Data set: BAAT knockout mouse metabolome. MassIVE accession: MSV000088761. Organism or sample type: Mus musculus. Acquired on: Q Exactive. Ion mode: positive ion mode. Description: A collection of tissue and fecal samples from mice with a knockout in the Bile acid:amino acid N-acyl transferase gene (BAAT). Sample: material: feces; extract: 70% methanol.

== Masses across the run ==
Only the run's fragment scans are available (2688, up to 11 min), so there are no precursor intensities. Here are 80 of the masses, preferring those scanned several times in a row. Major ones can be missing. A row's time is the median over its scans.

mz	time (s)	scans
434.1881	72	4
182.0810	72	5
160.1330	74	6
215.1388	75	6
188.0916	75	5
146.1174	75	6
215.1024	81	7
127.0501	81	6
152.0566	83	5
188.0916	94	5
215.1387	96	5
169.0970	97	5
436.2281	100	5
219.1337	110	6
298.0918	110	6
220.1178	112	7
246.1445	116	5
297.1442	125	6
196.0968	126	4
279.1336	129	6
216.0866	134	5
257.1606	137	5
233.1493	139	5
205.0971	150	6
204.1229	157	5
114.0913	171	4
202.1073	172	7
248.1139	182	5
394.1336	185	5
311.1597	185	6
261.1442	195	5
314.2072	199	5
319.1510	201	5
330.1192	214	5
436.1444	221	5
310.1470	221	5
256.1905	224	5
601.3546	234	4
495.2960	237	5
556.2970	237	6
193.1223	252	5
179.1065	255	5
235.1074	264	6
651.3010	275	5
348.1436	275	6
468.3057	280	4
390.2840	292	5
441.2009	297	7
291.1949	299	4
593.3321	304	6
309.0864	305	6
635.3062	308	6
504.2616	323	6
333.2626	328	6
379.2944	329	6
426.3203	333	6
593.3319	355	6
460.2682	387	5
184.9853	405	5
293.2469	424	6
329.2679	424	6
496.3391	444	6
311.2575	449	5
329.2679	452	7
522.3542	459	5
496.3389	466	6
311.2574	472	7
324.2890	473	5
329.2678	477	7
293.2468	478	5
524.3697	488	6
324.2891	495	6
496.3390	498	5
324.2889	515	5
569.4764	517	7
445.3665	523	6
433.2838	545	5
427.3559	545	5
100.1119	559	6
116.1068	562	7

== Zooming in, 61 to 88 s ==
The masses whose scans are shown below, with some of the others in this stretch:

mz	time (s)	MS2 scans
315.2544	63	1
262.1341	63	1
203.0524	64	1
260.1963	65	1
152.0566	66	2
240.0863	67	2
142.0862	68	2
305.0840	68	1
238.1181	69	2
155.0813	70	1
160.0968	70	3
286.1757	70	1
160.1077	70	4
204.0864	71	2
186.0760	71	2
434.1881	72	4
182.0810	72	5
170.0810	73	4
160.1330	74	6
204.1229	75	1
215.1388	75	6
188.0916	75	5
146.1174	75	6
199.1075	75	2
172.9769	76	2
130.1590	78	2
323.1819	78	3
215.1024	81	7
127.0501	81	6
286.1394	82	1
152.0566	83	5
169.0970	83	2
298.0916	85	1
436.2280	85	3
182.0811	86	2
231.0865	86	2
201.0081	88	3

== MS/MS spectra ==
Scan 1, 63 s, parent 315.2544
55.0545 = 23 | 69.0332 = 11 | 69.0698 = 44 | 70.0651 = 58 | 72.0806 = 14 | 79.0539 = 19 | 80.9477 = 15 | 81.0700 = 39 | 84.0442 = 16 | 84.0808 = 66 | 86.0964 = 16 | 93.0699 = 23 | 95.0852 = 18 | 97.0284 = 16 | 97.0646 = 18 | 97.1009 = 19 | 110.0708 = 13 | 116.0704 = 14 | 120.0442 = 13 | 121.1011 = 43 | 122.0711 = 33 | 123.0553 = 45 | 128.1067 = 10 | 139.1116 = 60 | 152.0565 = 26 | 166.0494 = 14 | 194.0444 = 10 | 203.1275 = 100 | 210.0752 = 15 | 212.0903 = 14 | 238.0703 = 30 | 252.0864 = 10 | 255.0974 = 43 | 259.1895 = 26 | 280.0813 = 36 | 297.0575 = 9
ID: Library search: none. No formula scored well. By mass alone: 139.1116 C9H15O+, 122.0711 C6H8N3+, 110.0708 C5H8N3+, 97.1009 C7H13+, 97.0646 C6H9O+, 97.0284 C5H5O2+, 95.0852 C7H11+, 93.0699 C7H9+, 86.0964 C5H12N+, 84.0808 C5H10N+, 84.0442 C4H6NO+, 81.0700 C6H9+, 79.0539 C6H7+, 72.0806 C4H10N+, 70.0651 C4H8N+, 69.0698 C5H9+, 69.0332 C4H5O+, 55.0545 C4H7+. Possible markers: 86.0964 (leucine or isoleucine immonium), 84.0808 (lysine or pipecolate immonium), 84.0442 (glutamate or glutamine fragment).

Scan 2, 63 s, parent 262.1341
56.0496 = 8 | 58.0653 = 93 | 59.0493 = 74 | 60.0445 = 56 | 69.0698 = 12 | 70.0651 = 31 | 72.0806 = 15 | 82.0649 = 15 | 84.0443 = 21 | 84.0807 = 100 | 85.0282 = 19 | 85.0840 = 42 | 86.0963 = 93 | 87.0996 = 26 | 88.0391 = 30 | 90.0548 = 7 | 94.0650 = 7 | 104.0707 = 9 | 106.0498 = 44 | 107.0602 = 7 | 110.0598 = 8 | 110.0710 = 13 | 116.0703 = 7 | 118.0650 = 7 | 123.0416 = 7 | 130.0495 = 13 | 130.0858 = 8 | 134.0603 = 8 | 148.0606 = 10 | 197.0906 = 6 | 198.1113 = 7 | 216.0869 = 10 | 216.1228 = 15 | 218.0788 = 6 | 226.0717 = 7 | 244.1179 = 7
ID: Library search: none. No formula scored well. By mass alone: 118.0650 C8H8N+, 110.0710 C5H8N3+, 94.0650 C6H8N+, 84.0807 C5H10N+, 82.0649 C5H8N+, 72.0806 C4H10N+, 70.0651 C4H8N+, 69.0698 C5H9+, 60.0445 C2H6NO+, 59.0493 C3H7O+, 58.0653 C3H8N+, 56.0496 C3H6N+. Possible markers: 84.0807 (lysine or pipecolate immonium), 70.0651 (proline immonium).

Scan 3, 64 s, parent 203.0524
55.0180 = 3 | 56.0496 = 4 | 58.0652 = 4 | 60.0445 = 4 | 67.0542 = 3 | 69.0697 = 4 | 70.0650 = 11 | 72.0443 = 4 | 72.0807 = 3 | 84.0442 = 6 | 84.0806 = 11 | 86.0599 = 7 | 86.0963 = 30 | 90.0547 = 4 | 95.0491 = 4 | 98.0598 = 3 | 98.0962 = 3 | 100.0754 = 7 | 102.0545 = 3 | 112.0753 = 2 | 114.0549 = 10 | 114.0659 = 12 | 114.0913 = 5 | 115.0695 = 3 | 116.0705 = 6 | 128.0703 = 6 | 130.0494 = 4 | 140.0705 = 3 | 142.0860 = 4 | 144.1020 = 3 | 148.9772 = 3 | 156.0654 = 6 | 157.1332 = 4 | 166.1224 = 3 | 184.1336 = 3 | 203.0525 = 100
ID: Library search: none. No formula scored well. By mass alone: 130.0494 C5H8NO3+, 98.0598 C5H8NO+, 84.0442 C4H6NO+, 72.0443 C3H6NO+, 60.0445 C2H6NO+, 56.0496 C3H6N+. Possible markers: 84.0442 (glutamate or glutamine fragment).

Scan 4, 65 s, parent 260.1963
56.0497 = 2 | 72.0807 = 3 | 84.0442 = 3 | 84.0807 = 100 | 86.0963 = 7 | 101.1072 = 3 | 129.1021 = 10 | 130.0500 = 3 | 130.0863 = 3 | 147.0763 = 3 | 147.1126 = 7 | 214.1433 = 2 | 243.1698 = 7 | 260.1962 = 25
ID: [M+H]+ of C12H25N3O3; a weak lead is H-Lys-Leu-OH, CC(C)CC(NC(=O)C(N)CCCCN)C(=O)O or something close to it. Confidence 0.57. Class: Carboxylic acids and derivatives.
Fragment ions: m/z 84.0807 C5H10N+ | m/z 86.0963 C5H12N+ | m/z 129.1021 C6H13N2O+ | m/z 147.1126 C6H15N2O2+ | m/z 243.1698 C12H23N2O3+ | m/z 260.1962 C12H26N3O3+ (precursor)

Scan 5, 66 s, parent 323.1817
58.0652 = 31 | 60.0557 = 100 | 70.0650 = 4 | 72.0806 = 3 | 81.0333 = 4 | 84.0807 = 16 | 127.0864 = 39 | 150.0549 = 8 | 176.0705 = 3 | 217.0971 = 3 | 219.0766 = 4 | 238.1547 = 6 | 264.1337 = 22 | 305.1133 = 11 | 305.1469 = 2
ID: Best ion formula, uncertain: C14H23N6O3+. Confidence 0.58.
Fragment ions: m/z 58.0652 C3H8N+ | m/z 70.0650 C4H8N+ | m/z 81.0333 C5H5O+ | m/z 84.0807 C5H10N+ | m/z 127.0864 C6H11N2O+ | m/z 150.0549 C8H8NO2+ | m/z 238.1547 C12H20N3O2+ | m/z 264.1337 C13H18N3O3+

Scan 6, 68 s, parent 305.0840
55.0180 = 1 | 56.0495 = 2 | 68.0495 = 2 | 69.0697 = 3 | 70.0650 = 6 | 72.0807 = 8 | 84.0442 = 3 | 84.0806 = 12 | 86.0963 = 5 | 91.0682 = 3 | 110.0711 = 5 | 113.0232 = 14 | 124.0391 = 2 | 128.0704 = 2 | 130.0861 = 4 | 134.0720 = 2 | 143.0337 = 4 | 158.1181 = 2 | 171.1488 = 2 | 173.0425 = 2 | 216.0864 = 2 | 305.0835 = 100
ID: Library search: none. No formula scored well. Precursor loses C5H8O4 to 173.0425. By mass alone: 143.0337 C6H7O4+, 130.0861 C6H12NO2+, 128.0704 C6H10NO2+, 124.0391 C6H6NO2+, 113.0232 C5H5O3+, 110.0711 C5H8N3+, 86.0963 C5H12N+, 84.0806 C5H10N+, 84.0442 C4H6NO+, 72.0807 C4H10N+, 70.0650 C4H8N+, 69.0697 C5H9+, 68.0495 C4H6N+, 56.0495 C3H6N+, 55.0180 C3H3O+. Possible markers: 110.0711 (histidine immonium), 86.0963 (leucine or isoleucine immonium), 84.0806 (lysine or pipecolate immonium).

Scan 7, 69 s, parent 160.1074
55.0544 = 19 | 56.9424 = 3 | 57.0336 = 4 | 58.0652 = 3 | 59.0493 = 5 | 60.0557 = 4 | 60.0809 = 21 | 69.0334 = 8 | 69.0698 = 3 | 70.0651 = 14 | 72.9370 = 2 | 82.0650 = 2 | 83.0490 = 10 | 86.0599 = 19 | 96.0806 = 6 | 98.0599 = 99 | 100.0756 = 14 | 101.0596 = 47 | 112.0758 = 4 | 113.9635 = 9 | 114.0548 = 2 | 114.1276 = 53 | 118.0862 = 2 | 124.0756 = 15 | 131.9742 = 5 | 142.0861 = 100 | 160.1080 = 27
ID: Best ion formula, uncertain: C6H14N3O2+. Confidence 0.71.
Chance of each structure for C6H13N3O2 [M+H]+: delta-guanidinovaleric acid, N=C(N)NCCCCC(=O)O 0.20 | 4-(diaminomethylideneamino)-2-methylbutanoic acid, CC(CCN=C(N)N)C(=O)O 0.03 | not listed 0.77
Fragment ions: m/z 55.0544 C4H7+ | m/z 57.0336 C3H5O+ | m/z 59.0493 C3H7O+ | m/z 60.0809 C3H10N+ | m/z 69.0334 C4H5O+ | m/z 70.0651 C4H8N+ | m/z 83.0490 C5H7O+ | m/z 86.0599 C4H8NO+ | m/z 98.0599 C5H8NO+ | m/z 100.0756 C5H10NO+ | m/z 101.0596 C5H9O2+ | m/z 160.1080 C6H14N3O2+ (precursor)

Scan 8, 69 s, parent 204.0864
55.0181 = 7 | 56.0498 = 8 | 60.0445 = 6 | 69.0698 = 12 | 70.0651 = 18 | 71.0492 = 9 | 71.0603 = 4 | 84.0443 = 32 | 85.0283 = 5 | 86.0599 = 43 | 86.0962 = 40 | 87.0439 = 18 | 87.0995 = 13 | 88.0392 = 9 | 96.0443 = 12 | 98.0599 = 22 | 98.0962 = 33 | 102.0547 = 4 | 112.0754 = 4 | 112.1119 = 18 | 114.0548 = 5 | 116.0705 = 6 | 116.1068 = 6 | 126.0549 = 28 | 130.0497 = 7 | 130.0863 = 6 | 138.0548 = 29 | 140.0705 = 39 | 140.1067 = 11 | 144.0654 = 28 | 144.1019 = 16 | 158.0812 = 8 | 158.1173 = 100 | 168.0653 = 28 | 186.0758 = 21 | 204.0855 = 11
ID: Likely formula C8H13NO5 ([M+H]+, ion C8H14NO5+). Confidence 0.91.
Chance of each structure for C8H13NO5 [M+H]+: 2-(propanoylamino)pentanedioic acid, CCC(=O)NC(CCC(=O)O)C(=O)O 0.24 | not listed 0.76
Fragment ions: m/z 55.0181 C3H3O+ | m/z 56.0498 C3H6N+ | m/z 60.0445 C2H6NO+ | m/z 69.0698 C5H9+ | m/z 70.0651 C4H8N+ | m/z 71.0492 C4H7O+ | m/z 84.0443 C4H6NO+ | m/z 85.0283 C4H5O2+ | m/z 86.0599 C4H8NO+ | m/z 86.0962 C5H12N+ | m/z 87.0439 C4H7O2+ | m/z 88.0392 C3H6NO2+ | m/z 96.0443 C5H6NO+ | m/z 98.0599 C5H8NO+ | m/z 98.0962 C6H12N+ | m/z 102.0547 C4H8NO2+ | m/z 112.0754 C6H10NO+ | m/z 114.0548 C5H8NO2+ | m/z 116.0705 C5H10NO2+ | m/z 116.1068 C6H14NO+ | m/z 126.0549 C6H8NO2+ | m/z 130.0497 C5H8NO3+ | m/z 130.0863 C6H12NO2+ | m/z 138.0548 C7H8NO2+ | m/z 140.0705 C7H10NO2+ | m/z 144.0654 C6H10NO3+ | m/z 158.0812 C7H12NO3+ | m/z 168.0653 C8H10NO3+ | m/z 186.0758 C8H12NO4+ | m/z 204.0855 C8H14NO5+ (precursor)

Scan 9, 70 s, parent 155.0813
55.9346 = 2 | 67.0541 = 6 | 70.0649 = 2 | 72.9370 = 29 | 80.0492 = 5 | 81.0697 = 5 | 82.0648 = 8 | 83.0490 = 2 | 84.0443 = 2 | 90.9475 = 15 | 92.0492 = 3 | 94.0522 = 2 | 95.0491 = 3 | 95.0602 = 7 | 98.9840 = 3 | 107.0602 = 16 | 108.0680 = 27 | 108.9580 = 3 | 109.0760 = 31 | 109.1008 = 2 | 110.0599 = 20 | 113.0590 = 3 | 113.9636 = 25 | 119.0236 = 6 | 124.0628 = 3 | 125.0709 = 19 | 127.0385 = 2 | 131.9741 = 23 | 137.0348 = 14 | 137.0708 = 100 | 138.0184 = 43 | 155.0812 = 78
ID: Likely formula C7H10N2O2 ([M+H]+, ion C7H11N2O2+). Confidence 0.72.
Fragment ions: m/z 67.0541 C5H7+ | m/z 80.0492 C5H6N+ | m/z 81.0697 C6H9+ | m/z 82.0648 C5H8N+ | m/z 95.0602 C5H7N2+ | m/z 107.0602 C6H7N2+ | m/z 108.0680 C6H8N2+• | m/z 109.0760 C6H9N2+ | m/z 110.0599 C6H8NO+ | m/z 125.0709 C6H9N2O+ | m/z 137.0708 C7H9N2O+ | m/z 155.0812 C7H11N2O2+ (precursor)

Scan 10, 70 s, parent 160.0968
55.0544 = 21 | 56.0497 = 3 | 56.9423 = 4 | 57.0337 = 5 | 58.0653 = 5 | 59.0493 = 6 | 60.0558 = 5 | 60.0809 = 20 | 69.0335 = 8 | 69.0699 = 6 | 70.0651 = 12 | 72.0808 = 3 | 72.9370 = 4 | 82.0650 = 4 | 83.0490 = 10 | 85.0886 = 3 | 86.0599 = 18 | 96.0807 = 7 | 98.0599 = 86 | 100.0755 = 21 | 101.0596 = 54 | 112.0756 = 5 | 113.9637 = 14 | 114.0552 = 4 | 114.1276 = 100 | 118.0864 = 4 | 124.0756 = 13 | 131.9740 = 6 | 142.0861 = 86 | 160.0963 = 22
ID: Likely formula C7H13NO3 ([M+H]+, ion C7H14NO3+). Confidence 0.95.
Chance of each structure for C7H13NO3 [M+H]+: 1-(2,3-dihydroxypropyl)pyrrolidin-2-one, O=C1CCCN1CC(O)CO (in silico) 0.12 | not listed 0.88
Fragment ions: m/z 55.0544 C4H7+ | m/z 57.0337 C3H5O+ | m/z 58.0653 C3H8N+ | m/z 59.0493 C3H7O+ | m/z 60.0809 C3H10N+ | m/z 69.0335 C4H5O+ | m/z 69.0699 C5H9+ | m/z 70.0651 C4H8N+ | m/z 82.0650 C5H8N+ | m/z 83.0490 C5H7O+ | m/z 86.0599 C4H8NO+ | m/z 96.0807 C6H10N+ | m/z 98.0599 C5H8NO+ | m/z 100.0755 C5H10NO+ | m/z 101.0596 C5H9O2+ | m/z 112.0756 C6H10NO+ | m/z 124.0756 C7H10NO+ | m/z 142.0861 C7H12NO2+ | m/z 160.0963 C7H14NO3+ (precursor)

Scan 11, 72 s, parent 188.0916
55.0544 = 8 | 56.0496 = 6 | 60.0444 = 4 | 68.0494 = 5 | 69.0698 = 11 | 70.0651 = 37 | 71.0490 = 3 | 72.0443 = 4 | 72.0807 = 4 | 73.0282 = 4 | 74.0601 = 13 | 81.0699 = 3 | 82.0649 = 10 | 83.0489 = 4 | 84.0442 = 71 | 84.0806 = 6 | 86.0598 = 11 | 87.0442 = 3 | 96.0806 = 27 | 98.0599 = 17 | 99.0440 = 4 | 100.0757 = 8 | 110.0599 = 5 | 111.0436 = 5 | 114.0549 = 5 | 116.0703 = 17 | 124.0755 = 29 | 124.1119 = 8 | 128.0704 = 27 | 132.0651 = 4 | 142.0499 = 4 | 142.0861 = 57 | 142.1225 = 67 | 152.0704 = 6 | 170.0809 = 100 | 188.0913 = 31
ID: Likely formula C8H13NO4 ([M+H]+, ion C8H14NO4+). Confidence 0.81.
Fragment ions: m/z 55.0544 C4H7+ | m/z 56.0496 C3H6N+ | m/z 68.0494 C4H6N+ | m/z 69.0698 C5H9+ | m/z 70.0651 C4H8N+ | m/z 74.0601 C3H8NO+ | m/z 82.0649 C5H8N+ | m/z 83.0489 C5H7O+ | m/z 84.0442 C4H6NO+ | m/z 84.0806 C5H10N+ | m/z 86.0598 C4H8NO+ | m/z 96.0806 C6H10N+ | m/z 98.0599 C5H8NO+ | m/z 100.0757 C5H10NO+ | m/z 110.0599 C6H8NO+ | m/z 111.0436 C6H7O2+ | m/z 114.0549 C5H8NO2+ | m/z 116.0703 C5H10NO2+ | m/z 124.0755 C7H10NO+ | m/z 128.0704 C6H10NO2+ | m/z 142.0861 C7H12NO2+ | m/z 152.0704 C8H10NO2+ | m/z 170.0809 C8H12NO3+ | m/z 188.0913 C8H14NO4+ (precursor)

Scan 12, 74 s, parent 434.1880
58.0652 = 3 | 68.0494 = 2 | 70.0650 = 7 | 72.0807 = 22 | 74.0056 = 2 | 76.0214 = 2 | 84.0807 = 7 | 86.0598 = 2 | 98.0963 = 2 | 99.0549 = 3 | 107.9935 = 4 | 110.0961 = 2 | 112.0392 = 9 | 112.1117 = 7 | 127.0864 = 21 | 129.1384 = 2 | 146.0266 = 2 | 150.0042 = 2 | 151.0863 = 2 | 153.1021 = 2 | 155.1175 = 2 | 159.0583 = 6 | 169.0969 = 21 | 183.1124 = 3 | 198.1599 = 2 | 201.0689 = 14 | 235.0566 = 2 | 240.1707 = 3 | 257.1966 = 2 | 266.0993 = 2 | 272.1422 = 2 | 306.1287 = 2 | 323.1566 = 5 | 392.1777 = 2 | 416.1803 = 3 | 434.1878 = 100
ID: Likely formula C17H31N5O4S2 ([M+H]+, ion C17H32N5O4S2+). Confidence 0.85. Class: Carboxylic acids and derivatives.
Fragment ions: m/z 58.0652 C3H8N+ | m/z 68.0494 C4H6N+ | m/z 70.0650 C4H8N+ | m/z 72.0807 C4H10N+ | m/z 74.0056 C2H4NS+ | m/z 76.0214 C2H6NS+ | m/z 84.0807 C5H10N+ | m/z 86.0598 C4H8NO+ | m/z 98.0963 C6H12N+ | m/z 99.0549 C4H7N2O+ | m/z 107.9935 C2H6NS2+ | m/z 110.0961 C7H12N+ | m/z 112.0392 C5H6NO2+ | m/z 112.1117 C7H14N+ | m/z 127.0864 C6H11N2O+ | m/z 129.1384 C7H17N2+ | m/z 146.0266 C5H8NO2S+ | m/z 151.0863 C8H11N2O+ | m/z 153.1021 C8H13N2O+ | m/z 155.1175 C8H15N2O+ | m/z 159.0583 C6H11N2OS+ | m/z 169.0969 C8H13N2O2+ | m/z 183.1124 C9H15N2O2+ | m/z 198.1599 C10H20N3O+ | m/z 240.1707 C12H22N3O2+ | m/z 257.1966 C12H25N4O2+ | m/z 266.0993 C9H20N3O2S2+ | m/z 272.1422 C12H22N3O2S+ | m/z 323.1566 C12H27N4O2S2+ | m/z 392.1777 C15H30N5O3S2+ | m/z 434.1878 C17H32N5O4S2+ (precursor)

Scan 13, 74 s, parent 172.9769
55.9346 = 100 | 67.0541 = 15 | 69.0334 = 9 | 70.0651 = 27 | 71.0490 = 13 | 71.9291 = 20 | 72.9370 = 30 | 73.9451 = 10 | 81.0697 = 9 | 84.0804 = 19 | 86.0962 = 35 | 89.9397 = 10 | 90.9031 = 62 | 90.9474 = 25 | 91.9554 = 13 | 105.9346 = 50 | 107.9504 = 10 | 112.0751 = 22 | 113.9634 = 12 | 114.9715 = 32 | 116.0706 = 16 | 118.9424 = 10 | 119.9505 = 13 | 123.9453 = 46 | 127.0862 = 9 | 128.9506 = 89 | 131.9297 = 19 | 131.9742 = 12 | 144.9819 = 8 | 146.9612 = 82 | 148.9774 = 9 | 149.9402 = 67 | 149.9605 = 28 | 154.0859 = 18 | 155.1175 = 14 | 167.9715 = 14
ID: Reads as inorganic or metal-containing ion. Confidence 0.80.

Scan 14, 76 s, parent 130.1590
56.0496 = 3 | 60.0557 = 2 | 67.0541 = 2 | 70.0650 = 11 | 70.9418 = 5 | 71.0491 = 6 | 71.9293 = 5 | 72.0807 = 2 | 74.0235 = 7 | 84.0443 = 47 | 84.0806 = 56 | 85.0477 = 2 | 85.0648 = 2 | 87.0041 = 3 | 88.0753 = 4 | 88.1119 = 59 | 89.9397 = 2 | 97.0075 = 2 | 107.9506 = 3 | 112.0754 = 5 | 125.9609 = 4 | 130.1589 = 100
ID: Best ion formula, uncertain: C8H20N+.

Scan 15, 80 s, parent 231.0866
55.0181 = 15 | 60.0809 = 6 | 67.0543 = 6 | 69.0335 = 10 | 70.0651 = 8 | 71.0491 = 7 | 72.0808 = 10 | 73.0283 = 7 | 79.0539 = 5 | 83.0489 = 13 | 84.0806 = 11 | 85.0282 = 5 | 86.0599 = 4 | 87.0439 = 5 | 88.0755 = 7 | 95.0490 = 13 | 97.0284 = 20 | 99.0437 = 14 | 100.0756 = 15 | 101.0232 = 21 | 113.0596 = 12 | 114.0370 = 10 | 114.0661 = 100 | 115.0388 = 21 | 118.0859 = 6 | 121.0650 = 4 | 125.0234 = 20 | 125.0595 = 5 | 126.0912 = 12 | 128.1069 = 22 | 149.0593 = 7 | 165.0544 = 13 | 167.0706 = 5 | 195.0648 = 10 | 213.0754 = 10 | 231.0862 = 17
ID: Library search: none. No formula scored well. Precursor loses C5H8O4 to 99.0437. By mass alone: 167.0706 C9H11O3+, 126.0912 C7H12NO+, 125.0595 C7H9O2+, 125.0234 C6H5O3+, 115.0388 C5H7O3+, 114.0661 C4H8N3O+, 113.0596 C6H9O2+, 101.0232 C4H5O3+, 100.0756 C5H10NO+, 99.0437 C5H7O2+, 97.0284 C5H5O2+, 95.0490 C6H7O+, 88.0755 C4H10NO+, 84.0806 C5H10N+, 83.0489 C5H7O+, 73.0283 C3H5O2+, 72.0808 C4H10N+, 71.0491 C4H7O+, 70.0651 C4H8N+, 69.0335 C4H5O+, 67.0543 C5H7+, 60.0809 C3H10N+, 55.0181 C3H3O+.

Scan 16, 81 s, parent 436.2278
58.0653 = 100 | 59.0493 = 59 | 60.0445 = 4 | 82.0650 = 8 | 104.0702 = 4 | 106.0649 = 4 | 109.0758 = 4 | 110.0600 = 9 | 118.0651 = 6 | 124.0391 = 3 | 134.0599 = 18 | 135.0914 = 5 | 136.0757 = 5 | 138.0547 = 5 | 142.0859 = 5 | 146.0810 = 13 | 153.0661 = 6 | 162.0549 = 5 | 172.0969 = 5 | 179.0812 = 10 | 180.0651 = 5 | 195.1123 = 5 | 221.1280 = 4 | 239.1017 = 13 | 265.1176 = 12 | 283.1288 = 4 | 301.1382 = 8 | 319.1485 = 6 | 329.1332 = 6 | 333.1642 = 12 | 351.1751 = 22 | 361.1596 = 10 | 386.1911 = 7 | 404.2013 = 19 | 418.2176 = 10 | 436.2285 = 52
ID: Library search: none. Ranked ion formulas (unconfirmed): C18H34N3O9+, score 0.51. The first would be C18H33N3O9 as [M+H]+. If C18H34N3O9+: assigned product ions: 418.2176 C18H32N3O8+, 404.2013 C17H30N3O8+, 386.1911 C17H28N3O7+, 361.1596 C15H25N2O8+, 351.1751 C14H27N2O8+, 333.1642 C14H25N2O7+, 319.1485 C13H23N2O7+, 301.1382 C13H21N2O6+, 239.1017 C11H15N2O4+, 221.1280 C12H17N2O2+, 195.1123 C10H15N2O2+, 180.0651 C9H10NO3+, 179.0812 C9H11N2O2+, 172.0969 C8H14NO3+, 162.0549 C9H8NO2+, 153.0661 C7H9N2O2+, 146.0810 C6H12NO3+, 142.0859 C7H12NO2+, 138.0547 C7H8NO2+, 136.0757 C8H10NO+, 135.0914 C8H11N2+, 134.0599 C8H8NO+, 118.0651 C8H8N+, 110.0600 C6H8NO+, 109.0758 C6H9N2+, 104.0702 C4H10NO2+, 82.0650 C5H8N+, 60.0445 C2H6NO+, 59.0493 C3H7O+, 58.0653 C3H8N+. Precursor loses H2O to 418.2176, CH4O to 404.2013.

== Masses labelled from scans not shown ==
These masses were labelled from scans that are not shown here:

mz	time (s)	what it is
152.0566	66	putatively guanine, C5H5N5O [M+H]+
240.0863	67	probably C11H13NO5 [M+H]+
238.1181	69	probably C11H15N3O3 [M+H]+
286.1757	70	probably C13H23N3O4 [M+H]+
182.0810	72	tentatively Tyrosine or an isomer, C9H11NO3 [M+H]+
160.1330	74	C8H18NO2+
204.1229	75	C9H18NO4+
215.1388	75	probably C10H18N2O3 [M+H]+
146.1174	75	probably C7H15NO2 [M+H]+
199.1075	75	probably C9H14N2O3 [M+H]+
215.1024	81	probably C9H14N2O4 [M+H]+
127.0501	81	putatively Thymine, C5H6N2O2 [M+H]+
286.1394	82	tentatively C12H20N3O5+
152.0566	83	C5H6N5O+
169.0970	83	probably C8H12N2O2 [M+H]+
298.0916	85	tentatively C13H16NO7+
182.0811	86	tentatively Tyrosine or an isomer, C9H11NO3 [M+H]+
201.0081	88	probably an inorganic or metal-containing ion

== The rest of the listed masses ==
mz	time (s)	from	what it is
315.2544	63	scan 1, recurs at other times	not assigned (perhaps background, or a peak's tail)
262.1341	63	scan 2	not assigned
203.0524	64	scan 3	not assigned
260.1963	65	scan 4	tentatively H-Lys-Leu-OH or an isomer, C12H25N3O3 [M+H]+
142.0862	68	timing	probably [M+H-H2O]+ of the molecule that gives 160.0968 (C7H13NO3)
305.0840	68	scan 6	not assigned
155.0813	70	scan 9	probably C7H10N2O2 [M+H]+
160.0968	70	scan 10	probably C7H13NO3 [M+H]+
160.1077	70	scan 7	tentatively C6H14N3O2+
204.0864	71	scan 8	probably C8H13NO5 [M+H]+
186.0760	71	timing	probably [M+H-H2O]+ of the molecule that gives 204.0864 (C8H13NO5)
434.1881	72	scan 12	probably C17H31N5O4S2 [M+H]+
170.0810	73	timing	probably [M+H-H2O]+ of the molecule that gives 188.0916 (C8H13NO4)
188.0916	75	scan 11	probably C8H13NO4 [M+H]+
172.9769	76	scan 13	probably an inorganic or metal-containing ion
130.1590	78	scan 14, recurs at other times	tentatively C8H20N+ (perhaps background, or a peak's tail)
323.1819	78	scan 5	tentatively C14H23N6O3+
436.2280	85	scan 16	not assigned
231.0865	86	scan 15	not assigned

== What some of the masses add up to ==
- At 70 s, 2 masses probably come from one molecule, C7H13NO3: 160.0968 [M+H]+ and 142.0862 [M+H-H2O]+.
- At 71 s, 2 masses probably come from one molecule, C8H13NO5: 204.0864 [M+H]+ and 186.0760 [M+H-H2O]+.
- At 75 s, 2 masses probably come from one molecule, C8H13NO4: 188.0916 [M+H]+ and 170.0810 [M+H-H2O]+.